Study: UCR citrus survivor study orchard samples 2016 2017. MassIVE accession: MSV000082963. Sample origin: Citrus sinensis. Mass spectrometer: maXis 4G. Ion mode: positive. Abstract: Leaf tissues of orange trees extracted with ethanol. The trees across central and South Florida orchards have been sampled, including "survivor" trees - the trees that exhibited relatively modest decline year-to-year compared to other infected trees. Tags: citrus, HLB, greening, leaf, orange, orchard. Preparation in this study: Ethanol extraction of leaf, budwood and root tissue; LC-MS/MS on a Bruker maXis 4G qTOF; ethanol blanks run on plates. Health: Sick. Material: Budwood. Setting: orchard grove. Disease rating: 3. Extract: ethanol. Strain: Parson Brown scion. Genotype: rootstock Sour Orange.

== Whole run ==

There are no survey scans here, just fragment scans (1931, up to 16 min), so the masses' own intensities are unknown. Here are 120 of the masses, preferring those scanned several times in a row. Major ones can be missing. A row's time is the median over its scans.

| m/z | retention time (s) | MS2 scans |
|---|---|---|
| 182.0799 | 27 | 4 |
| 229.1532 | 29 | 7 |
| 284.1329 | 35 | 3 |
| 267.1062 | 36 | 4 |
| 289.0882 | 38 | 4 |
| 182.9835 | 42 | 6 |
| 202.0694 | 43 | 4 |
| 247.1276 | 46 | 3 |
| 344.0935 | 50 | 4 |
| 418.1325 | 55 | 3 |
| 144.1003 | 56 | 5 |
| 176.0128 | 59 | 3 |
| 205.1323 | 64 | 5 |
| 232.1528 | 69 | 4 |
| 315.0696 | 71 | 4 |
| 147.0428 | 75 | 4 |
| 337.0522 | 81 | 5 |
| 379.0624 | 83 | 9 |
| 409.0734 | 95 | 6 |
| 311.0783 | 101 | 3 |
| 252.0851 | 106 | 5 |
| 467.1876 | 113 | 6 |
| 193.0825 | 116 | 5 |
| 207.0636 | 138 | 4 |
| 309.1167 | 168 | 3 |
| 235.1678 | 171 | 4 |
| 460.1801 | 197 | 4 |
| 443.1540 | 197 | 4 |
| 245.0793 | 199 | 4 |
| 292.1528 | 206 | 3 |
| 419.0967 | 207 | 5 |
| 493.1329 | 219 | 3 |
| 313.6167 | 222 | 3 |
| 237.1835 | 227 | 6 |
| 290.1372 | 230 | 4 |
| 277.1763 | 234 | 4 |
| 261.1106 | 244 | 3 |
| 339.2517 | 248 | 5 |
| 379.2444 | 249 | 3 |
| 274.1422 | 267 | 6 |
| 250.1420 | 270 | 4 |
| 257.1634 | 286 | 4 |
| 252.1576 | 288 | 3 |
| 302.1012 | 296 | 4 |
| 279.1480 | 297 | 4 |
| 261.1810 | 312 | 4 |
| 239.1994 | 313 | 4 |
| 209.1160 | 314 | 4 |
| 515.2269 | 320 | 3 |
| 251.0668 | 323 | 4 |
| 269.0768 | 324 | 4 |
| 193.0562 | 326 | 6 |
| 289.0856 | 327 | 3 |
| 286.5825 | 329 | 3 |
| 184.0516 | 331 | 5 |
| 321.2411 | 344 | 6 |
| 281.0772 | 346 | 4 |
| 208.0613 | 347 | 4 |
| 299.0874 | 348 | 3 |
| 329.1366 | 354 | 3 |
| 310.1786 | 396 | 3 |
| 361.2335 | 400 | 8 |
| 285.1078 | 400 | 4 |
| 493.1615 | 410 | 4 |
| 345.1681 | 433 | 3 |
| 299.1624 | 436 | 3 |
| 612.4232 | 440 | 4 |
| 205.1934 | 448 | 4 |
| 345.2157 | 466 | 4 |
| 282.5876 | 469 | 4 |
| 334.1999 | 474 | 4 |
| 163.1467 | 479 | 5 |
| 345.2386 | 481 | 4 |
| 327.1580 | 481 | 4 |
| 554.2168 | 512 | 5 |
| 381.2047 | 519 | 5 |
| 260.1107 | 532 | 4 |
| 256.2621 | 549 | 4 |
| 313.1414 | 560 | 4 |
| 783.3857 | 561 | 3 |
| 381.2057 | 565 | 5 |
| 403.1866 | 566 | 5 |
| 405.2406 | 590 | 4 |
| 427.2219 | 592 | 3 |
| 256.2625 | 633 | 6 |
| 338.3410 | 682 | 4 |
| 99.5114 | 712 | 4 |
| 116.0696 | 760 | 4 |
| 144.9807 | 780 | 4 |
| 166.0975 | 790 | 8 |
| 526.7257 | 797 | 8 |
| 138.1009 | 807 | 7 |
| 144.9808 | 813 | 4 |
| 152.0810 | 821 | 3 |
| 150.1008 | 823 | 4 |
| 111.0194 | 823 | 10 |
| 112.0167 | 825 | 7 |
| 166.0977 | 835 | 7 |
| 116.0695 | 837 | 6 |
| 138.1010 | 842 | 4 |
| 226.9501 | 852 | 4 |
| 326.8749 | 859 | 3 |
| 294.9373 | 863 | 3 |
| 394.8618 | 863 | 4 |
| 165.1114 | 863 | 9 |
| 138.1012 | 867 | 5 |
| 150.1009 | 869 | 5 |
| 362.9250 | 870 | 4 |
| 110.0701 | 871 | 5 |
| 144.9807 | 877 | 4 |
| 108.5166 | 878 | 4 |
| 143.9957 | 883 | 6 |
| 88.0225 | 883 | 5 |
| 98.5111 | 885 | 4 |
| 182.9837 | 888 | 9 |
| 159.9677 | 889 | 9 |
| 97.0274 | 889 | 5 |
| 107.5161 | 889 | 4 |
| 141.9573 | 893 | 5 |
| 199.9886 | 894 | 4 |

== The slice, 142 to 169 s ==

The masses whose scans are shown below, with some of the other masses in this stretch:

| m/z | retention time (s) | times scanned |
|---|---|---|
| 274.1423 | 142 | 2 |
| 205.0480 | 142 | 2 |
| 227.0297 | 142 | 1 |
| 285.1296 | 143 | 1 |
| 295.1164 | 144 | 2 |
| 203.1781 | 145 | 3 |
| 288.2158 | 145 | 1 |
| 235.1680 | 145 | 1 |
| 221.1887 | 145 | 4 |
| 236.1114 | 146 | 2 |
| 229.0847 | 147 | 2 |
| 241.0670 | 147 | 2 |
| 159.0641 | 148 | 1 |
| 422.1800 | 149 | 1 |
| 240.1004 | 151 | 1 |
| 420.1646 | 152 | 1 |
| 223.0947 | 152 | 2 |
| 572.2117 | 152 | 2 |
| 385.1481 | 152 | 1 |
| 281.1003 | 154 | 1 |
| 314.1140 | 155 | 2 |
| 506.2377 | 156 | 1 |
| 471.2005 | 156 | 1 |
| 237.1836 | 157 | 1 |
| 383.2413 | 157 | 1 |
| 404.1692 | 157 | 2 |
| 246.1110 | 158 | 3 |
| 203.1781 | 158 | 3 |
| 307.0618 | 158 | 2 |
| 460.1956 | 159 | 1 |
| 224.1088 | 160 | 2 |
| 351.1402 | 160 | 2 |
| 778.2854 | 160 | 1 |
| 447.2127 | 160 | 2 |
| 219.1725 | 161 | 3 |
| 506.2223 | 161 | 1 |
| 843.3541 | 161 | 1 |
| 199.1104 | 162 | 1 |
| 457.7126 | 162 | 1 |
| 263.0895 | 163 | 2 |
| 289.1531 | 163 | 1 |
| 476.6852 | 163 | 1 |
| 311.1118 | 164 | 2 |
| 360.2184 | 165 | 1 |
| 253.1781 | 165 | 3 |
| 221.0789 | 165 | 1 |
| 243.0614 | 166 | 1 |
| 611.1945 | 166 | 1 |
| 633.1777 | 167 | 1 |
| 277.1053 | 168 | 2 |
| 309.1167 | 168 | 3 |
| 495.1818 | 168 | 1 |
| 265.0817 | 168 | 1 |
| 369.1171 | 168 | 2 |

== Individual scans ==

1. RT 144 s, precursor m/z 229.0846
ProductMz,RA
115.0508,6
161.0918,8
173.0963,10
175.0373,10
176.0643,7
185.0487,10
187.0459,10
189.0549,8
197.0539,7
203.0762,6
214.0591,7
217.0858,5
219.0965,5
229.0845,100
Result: Best ion formula, uncertain: C14H13O3+.

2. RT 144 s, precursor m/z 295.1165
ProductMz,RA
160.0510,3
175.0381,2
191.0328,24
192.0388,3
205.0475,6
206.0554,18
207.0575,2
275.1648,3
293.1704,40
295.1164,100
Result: The ion is C15H19O6+.
Annotated peaks: 295.1164 precursor; 206.0554 C11H10O4+•; 205.0475 C11H9O4+ loss of C4H10O2; 191.0328 C10H7O4+; 175.0381 C10H7O3+

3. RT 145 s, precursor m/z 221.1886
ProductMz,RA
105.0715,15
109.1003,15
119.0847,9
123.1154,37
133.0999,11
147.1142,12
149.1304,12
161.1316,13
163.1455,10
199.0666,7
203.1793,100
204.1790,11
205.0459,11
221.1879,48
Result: The ion is C15H25O+.

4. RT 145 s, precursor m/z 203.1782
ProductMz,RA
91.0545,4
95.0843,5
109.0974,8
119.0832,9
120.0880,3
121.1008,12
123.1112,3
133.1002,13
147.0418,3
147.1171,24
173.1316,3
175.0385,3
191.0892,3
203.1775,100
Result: The ion is C15H23+.

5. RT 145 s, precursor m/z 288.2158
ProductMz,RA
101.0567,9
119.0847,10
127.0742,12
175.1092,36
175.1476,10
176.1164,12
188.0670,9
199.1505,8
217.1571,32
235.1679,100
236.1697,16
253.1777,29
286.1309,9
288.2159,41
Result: The ion is C15H30NO4+.
Annotated peaks: 288.2159 precursor; 253.1777 C15H25O3+ loss of H2O + NH3; 235.1679 C15H23O2+ loss of 2 H2O + NH3; 217.1571 C15H21O+; 175.1476 C13H19+; 127.0742 C7H11O2+; 119.0847 C9H11+

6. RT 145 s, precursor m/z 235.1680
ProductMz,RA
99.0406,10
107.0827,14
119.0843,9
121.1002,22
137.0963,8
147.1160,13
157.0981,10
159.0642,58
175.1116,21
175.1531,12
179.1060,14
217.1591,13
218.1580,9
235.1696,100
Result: Precursor loses C4H8 to 179.1060. By mass alone: 147.1160 C11H15+, 121.1002 C9H13+, 119.0843 C9H11+.

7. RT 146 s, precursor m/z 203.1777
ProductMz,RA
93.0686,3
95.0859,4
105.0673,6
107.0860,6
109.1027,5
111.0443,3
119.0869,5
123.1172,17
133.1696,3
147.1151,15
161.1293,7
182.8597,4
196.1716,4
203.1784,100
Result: Best ion formula, uncertain: C15H23+.

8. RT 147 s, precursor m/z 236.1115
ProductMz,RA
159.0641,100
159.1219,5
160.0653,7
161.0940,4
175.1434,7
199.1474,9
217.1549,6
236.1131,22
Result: [M+NH4]+ of C9H14O6; best candidate, uncertain: triacetin, CC(=O)OCC(COC(C)=O)OC(C)=O.
Annotated peaks: 236.1131 precursor; 159.0641 C7H11O4+ loss of C2H7NO2
Possible structures for C9H14O6 [M+NH4]+ (probability): triacetin, CC(=O)OCC(COC(C)=O)OC(C)=O: 0.57; not listed: 0.43

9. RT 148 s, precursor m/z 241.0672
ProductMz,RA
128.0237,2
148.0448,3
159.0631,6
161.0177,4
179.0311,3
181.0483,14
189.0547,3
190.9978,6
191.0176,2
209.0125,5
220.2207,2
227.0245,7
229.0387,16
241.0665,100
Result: Appears at about the same time as scan 8, and the two masses fit one molecule, C9H14O6, as [M+NH4]+ there and [M+Na]+ here. That would make the ion C9H14NaO6+.

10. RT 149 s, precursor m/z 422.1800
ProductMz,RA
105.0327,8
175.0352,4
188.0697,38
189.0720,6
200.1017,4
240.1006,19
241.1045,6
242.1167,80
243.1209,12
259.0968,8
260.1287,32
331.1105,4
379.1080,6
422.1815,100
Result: Precursor loses C6H10O5 to 260.1287, C6H12O6 to 242.1167.

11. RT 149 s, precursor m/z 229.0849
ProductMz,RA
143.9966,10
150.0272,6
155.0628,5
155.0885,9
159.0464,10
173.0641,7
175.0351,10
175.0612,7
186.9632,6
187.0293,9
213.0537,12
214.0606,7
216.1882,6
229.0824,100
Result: No annotation.

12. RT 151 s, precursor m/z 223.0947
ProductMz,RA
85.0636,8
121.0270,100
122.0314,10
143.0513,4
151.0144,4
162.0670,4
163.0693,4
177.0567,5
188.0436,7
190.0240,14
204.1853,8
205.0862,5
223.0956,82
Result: Ion C12H15O4+, likely [M+H]+ of C12H14O4; structure open.
Annotated peaks: 223.0956 precursor; 121.0270 C7H5O2+; 85.0636 C5H9O+

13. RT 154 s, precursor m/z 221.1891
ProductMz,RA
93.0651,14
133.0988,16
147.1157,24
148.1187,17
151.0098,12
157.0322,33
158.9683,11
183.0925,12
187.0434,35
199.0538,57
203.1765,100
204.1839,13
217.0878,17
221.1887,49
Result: Best ion formula, uncertain: C15H25O+. Much of the strong signal is not assigned to this ion.

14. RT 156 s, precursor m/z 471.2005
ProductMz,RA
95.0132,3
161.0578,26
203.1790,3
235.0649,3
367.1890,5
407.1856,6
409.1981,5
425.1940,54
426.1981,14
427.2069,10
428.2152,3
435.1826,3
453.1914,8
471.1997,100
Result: The ion is C26H31O8+.

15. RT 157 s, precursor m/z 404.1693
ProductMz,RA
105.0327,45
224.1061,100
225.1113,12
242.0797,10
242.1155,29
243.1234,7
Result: The ion is C21H26NO7+.

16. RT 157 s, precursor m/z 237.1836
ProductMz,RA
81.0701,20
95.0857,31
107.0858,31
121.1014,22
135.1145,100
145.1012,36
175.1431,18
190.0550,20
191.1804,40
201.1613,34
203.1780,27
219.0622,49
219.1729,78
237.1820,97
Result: The ion is C15H25O2+.

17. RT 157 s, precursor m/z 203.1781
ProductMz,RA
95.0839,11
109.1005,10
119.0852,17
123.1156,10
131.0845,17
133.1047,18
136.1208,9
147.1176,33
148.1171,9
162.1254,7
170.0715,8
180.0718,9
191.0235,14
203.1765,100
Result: The ion is C15H23+.

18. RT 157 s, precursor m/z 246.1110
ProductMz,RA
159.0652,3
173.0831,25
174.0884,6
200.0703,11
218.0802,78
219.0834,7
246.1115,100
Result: Best ion formula, uncertain: C14H16NO3+. This ion alone may not settle the call.
Annotated peaks: 246.1115 precursor; 218.0802 C12H12NO3+ loss of C2H4

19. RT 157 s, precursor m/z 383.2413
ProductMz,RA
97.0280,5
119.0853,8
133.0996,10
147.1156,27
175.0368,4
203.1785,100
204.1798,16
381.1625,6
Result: Precursor loses C6H12O6 to 203.1785. By mass alone: 147.1156 C11H15+, 133.0996 C10H13+, 97.0280 C5H5O2+.

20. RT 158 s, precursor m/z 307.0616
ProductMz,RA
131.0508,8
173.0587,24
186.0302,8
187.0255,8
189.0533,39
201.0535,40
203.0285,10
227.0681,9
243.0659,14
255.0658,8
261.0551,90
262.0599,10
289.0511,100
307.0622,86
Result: Ion C15H15O5S+, likely [M+H]+ of C15H14O5S; structure open.
Annotated peaks: 307.0622 precursor; 289.0511 C15H13O4S+ loss of H2O; 261.0551 C14H13O3S+ loss of CH2O2; 227.0681 C14H11O3+ loss of CH4O2S; 201.0535 C12H9O3+; 189.0533 C11H9O3+; 173.0587 C11H9O2+

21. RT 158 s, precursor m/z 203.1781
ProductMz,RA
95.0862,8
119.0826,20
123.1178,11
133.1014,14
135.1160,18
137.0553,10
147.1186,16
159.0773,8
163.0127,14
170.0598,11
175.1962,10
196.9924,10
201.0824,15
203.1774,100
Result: Best ion formula, uncertain: C15H23+.

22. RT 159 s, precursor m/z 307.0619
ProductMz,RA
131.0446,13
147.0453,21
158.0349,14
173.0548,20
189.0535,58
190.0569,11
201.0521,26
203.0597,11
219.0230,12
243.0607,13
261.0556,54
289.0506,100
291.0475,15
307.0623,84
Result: Best ion formula, uncertain: C15H15O5S+.
Annotated peaks: 307.0623 precursor; 289.0506 C15H13O4S+ loss of H2O; 261.0556 C14H13O3S+ loss of CH2O2; 201.0521 C12H9O3+; 189.0535 C11H9O3+; 158.0349 C10H6O2+•

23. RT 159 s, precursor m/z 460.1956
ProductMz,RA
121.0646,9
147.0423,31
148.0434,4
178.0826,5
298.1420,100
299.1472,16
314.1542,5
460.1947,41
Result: Ion C24H30NO8+, likely [M+H]+ of C24H29NO8; structure open.
Annotated peaks: 460.1947 precursor; 298.1420 C18H20NO3+; 147.0423 C9H7O2+; 121.0646 C8H9O+
Possible structures for C24H29NO8 [M+H]+ (probability): CN(CCc1ccc(OC2OC(CO)C(O)C(O)C2O)cc1)C(=O)C=Cc1ccc(O)cc1 (in silico): 0.10; not listed: 0.90

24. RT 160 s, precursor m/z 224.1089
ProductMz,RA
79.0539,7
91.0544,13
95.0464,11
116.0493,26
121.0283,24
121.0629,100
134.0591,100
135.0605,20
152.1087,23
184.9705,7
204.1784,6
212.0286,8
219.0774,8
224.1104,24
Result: Best ion formula, uncertain: C12H18NOS+. A better scan would help confirm this.
Annotated peaks: 224.1104 precursor; 134.0591 C8H8NO+ loss of C4H10S; 121.0629 C8H9O+; 116.0493 C8H6N+; 91.0544 C7H7+; 79.0539 C6H7+

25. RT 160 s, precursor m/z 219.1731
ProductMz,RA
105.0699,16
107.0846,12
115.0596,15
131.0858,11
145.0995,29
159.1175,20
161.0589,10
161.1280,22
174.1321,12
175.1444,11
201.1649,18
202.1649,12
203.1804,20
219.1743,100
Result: By mass alone: 145.0995 C11H13+, 107.0846 C8H11+.

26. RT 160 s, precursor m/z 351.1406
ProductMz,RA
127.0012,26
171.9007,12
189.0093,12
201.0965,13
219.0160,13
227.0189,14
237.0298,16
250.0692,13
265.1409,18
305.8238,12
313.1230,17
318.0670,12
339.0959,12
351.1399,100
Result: Best ion formula, uncertain: C16H24NaO7+. A better scan would help confirm this.

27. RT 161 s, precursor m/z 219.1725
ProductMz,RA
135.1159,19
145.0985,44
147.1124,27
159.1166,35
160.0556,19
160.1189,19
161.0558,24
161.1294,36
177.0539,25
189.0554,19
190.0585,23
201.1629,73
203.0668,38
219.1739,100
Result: By mass alone: 135.1159 C10H15+.

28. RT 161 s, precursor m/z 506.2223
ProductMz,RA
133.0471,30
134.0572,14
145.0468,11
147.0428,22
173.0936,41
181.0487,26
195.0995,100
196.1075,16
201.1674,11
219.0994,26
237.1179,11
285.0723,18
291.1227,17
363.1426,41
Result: Unknown.

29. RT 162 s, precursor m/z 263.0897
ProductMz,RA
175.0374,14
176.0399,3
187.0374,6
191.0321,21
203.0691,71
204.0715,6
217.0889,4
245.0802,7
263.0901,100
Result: [M+H]+ of C14H14O5; a weak lead is Khellactone, CC1(C)Oc2ccc3ccc(=O)oc3c2C(O)C1O or something close to it. A better scan would help confirm this.
Annotated peaks: 263.0901 precursor; 203.0691 C12H11O3+ loss of C2H4O2; 191.0321 C10H7O4+ loss of C4H8O; 187.0374 C11H7O3+ loss of C3H8O2; 175.0374 C10H7O3+ loss of C4H8O2
Possible structures for C14H14O5 [M+H]+ (probability): Khellactone, CC1(C)Oc2ccc3ccc(=O)oc3c2C(O)C1O: 0.31; CC1(C)Oc2cc3oc(=O)ccc3cc2C(O)C1O: 0.07; not listed: 0.62

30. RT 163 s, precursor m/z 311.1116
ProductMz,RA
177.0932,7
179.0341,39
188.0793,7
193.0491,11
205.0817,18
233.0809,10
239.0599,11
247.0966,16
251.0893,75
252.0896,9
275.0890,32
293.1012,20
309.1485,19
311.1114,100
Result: Precursor loses H2O to 293.1012, 2 H2O to 275.0890, C2H4O2 to 251.0893, CH2O2 + H2O to 247.0966.

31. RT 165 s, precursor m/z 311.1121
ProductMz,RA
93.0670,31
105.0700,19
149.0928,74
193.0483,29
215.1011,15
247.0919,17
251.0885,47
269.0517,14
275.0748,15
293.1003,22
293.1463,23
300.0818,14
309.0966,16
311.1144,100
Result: Precursor loses H2O to 293.1003.

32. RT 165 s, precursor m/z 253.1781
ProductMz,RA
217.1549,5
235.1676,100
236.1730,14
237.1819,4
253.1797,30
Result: Ion C15H25O3+, likely [M+H]+ of C15H24O3; structure open.
Annotated peaks: 253.1797 precursor; 235.1676 C15H23O2+ loss of H2O

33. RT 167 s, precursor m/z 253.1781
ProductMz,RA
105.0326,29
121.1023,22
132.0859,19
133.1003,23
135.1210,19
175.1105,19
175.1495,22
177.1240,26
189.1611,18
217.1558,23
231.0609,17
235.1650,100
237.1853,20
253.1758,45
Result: The ion is C15H25O3+. Much of the strong signal is not assigned to this ion.

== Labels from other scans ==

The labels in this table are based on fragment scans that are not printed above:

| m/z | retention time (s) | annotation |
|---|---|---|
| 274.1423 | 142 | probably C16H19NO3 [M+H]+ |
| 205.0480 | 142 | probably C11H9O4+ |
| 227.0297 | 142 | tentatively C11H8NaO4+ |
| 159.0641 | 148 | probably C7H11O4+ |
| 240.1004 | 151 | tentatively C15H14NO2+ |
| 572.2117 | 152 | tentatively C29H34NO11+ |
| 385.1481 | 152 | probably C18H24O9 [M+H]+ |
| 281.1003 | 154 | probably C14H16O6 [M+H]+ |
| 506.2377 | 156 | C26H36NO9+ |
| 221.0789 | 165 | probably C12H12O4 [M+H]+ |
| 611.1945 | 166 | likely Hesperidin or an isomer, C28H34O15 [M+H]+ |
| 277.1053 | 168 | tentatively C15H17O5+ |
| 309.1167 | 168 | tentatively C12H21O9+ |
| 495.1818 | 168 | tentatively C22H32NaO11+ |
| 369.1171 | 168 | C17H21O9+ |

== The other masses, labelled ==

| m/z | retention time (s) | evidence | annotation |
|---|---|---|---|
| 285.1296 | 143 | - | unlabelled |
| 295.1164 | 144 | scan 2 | C15H19O6+ |
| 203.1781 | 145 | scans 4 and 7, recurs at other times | probably C15H23+ (perhaps background, or a peak's tail) |
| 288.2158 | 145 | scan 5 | C15H30NO4+ |
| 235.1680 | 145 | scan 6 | unlabelled |
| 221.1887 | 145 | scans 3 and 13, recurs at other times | probably C15H25O+ (perhaps background, or a peak's tail) |
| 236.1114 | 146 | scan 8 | tentatively triacetin, C9H14O6 [M+NH4]+ |
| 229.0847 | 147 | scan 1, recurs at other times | tentatively C14H13O3+ (perhaps background, or a peak's tail) |
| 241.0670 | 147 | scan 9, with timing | probably [M+Na]+ of the molecule that gives 236.1114 (tentatively triacetin) |
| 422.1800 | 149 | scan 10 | unlabelled |
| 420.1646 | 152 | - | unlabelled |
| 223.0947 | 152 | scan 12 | probably C12H14O4 [M+H]+ |
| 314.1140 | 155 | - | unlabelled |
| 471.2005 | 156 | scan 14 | probably C26H31O8+ |
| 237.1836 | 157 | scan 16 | probably C15H25O2+ |
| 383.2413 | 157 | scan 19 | unlabelled |
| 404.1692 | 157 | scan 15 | probably C21H26NO7+ |
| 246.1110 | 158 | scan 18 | tentatively C14H16NO3+ |
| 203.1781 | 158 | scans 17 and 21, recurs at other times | probably C15H23+ (perhaps background, or a peak's tail) |
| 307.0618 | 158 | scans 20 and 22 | probably C15H14O5S [M+H]+ |
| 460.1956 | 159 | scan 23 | probably C24H29NO8 [M+H]+ |
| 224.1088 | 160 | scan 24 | tentatively C12H18NOS+ |
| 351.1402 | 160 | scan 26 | tentatively C16H24NaO7+ |
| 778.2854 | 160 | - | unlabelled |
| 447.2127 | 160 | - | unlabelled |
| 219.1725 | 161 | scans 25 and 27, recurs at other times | unlabelled (perhaps background, or a peak's tail) |
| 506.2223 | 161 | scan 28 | unlabelled |
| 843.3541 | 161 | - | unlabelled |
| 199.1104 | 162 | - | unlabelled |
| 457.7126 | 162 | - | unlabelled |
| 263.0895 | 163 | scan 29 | tentatively Khellactone or an isomer, C14H14O5 [M+H]+ |
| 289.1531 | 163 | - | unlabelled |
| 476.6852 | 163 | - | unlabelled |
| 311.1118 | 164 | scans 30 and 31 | unlabelled |
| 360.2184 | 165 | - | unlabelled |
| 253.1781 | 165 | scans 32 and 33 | probably C15H24O3 [M+H]+ |
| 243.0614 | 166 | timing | probably [M+Na]+ of the molecule that gives 221.0789 (C12H12O4) |
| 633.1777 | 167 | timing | probably [M+Na]+ of the molecule that gives 611.1945 (likely Hesperidin or an isomer) |
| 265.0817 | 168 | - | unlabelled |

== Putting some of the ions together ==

- At 146 s, 2 masses probably come from one molecule, tentatively triacetin (C9H14O6): 236.1114 [M+NH4]+ and 241.0670 [M+Na]+.
- At 165 s, 2 masses probably come from one molecule, C12H12O4: 221.0789 [M+H]+ and 243.0614 [M+Na]+.
- At 166 s, 2 masses probably come from one molecule, likely Hesperidin or an isomer (C28H34O15): 611.1945 [M+H]+ and 633.1777 [M+Na]+.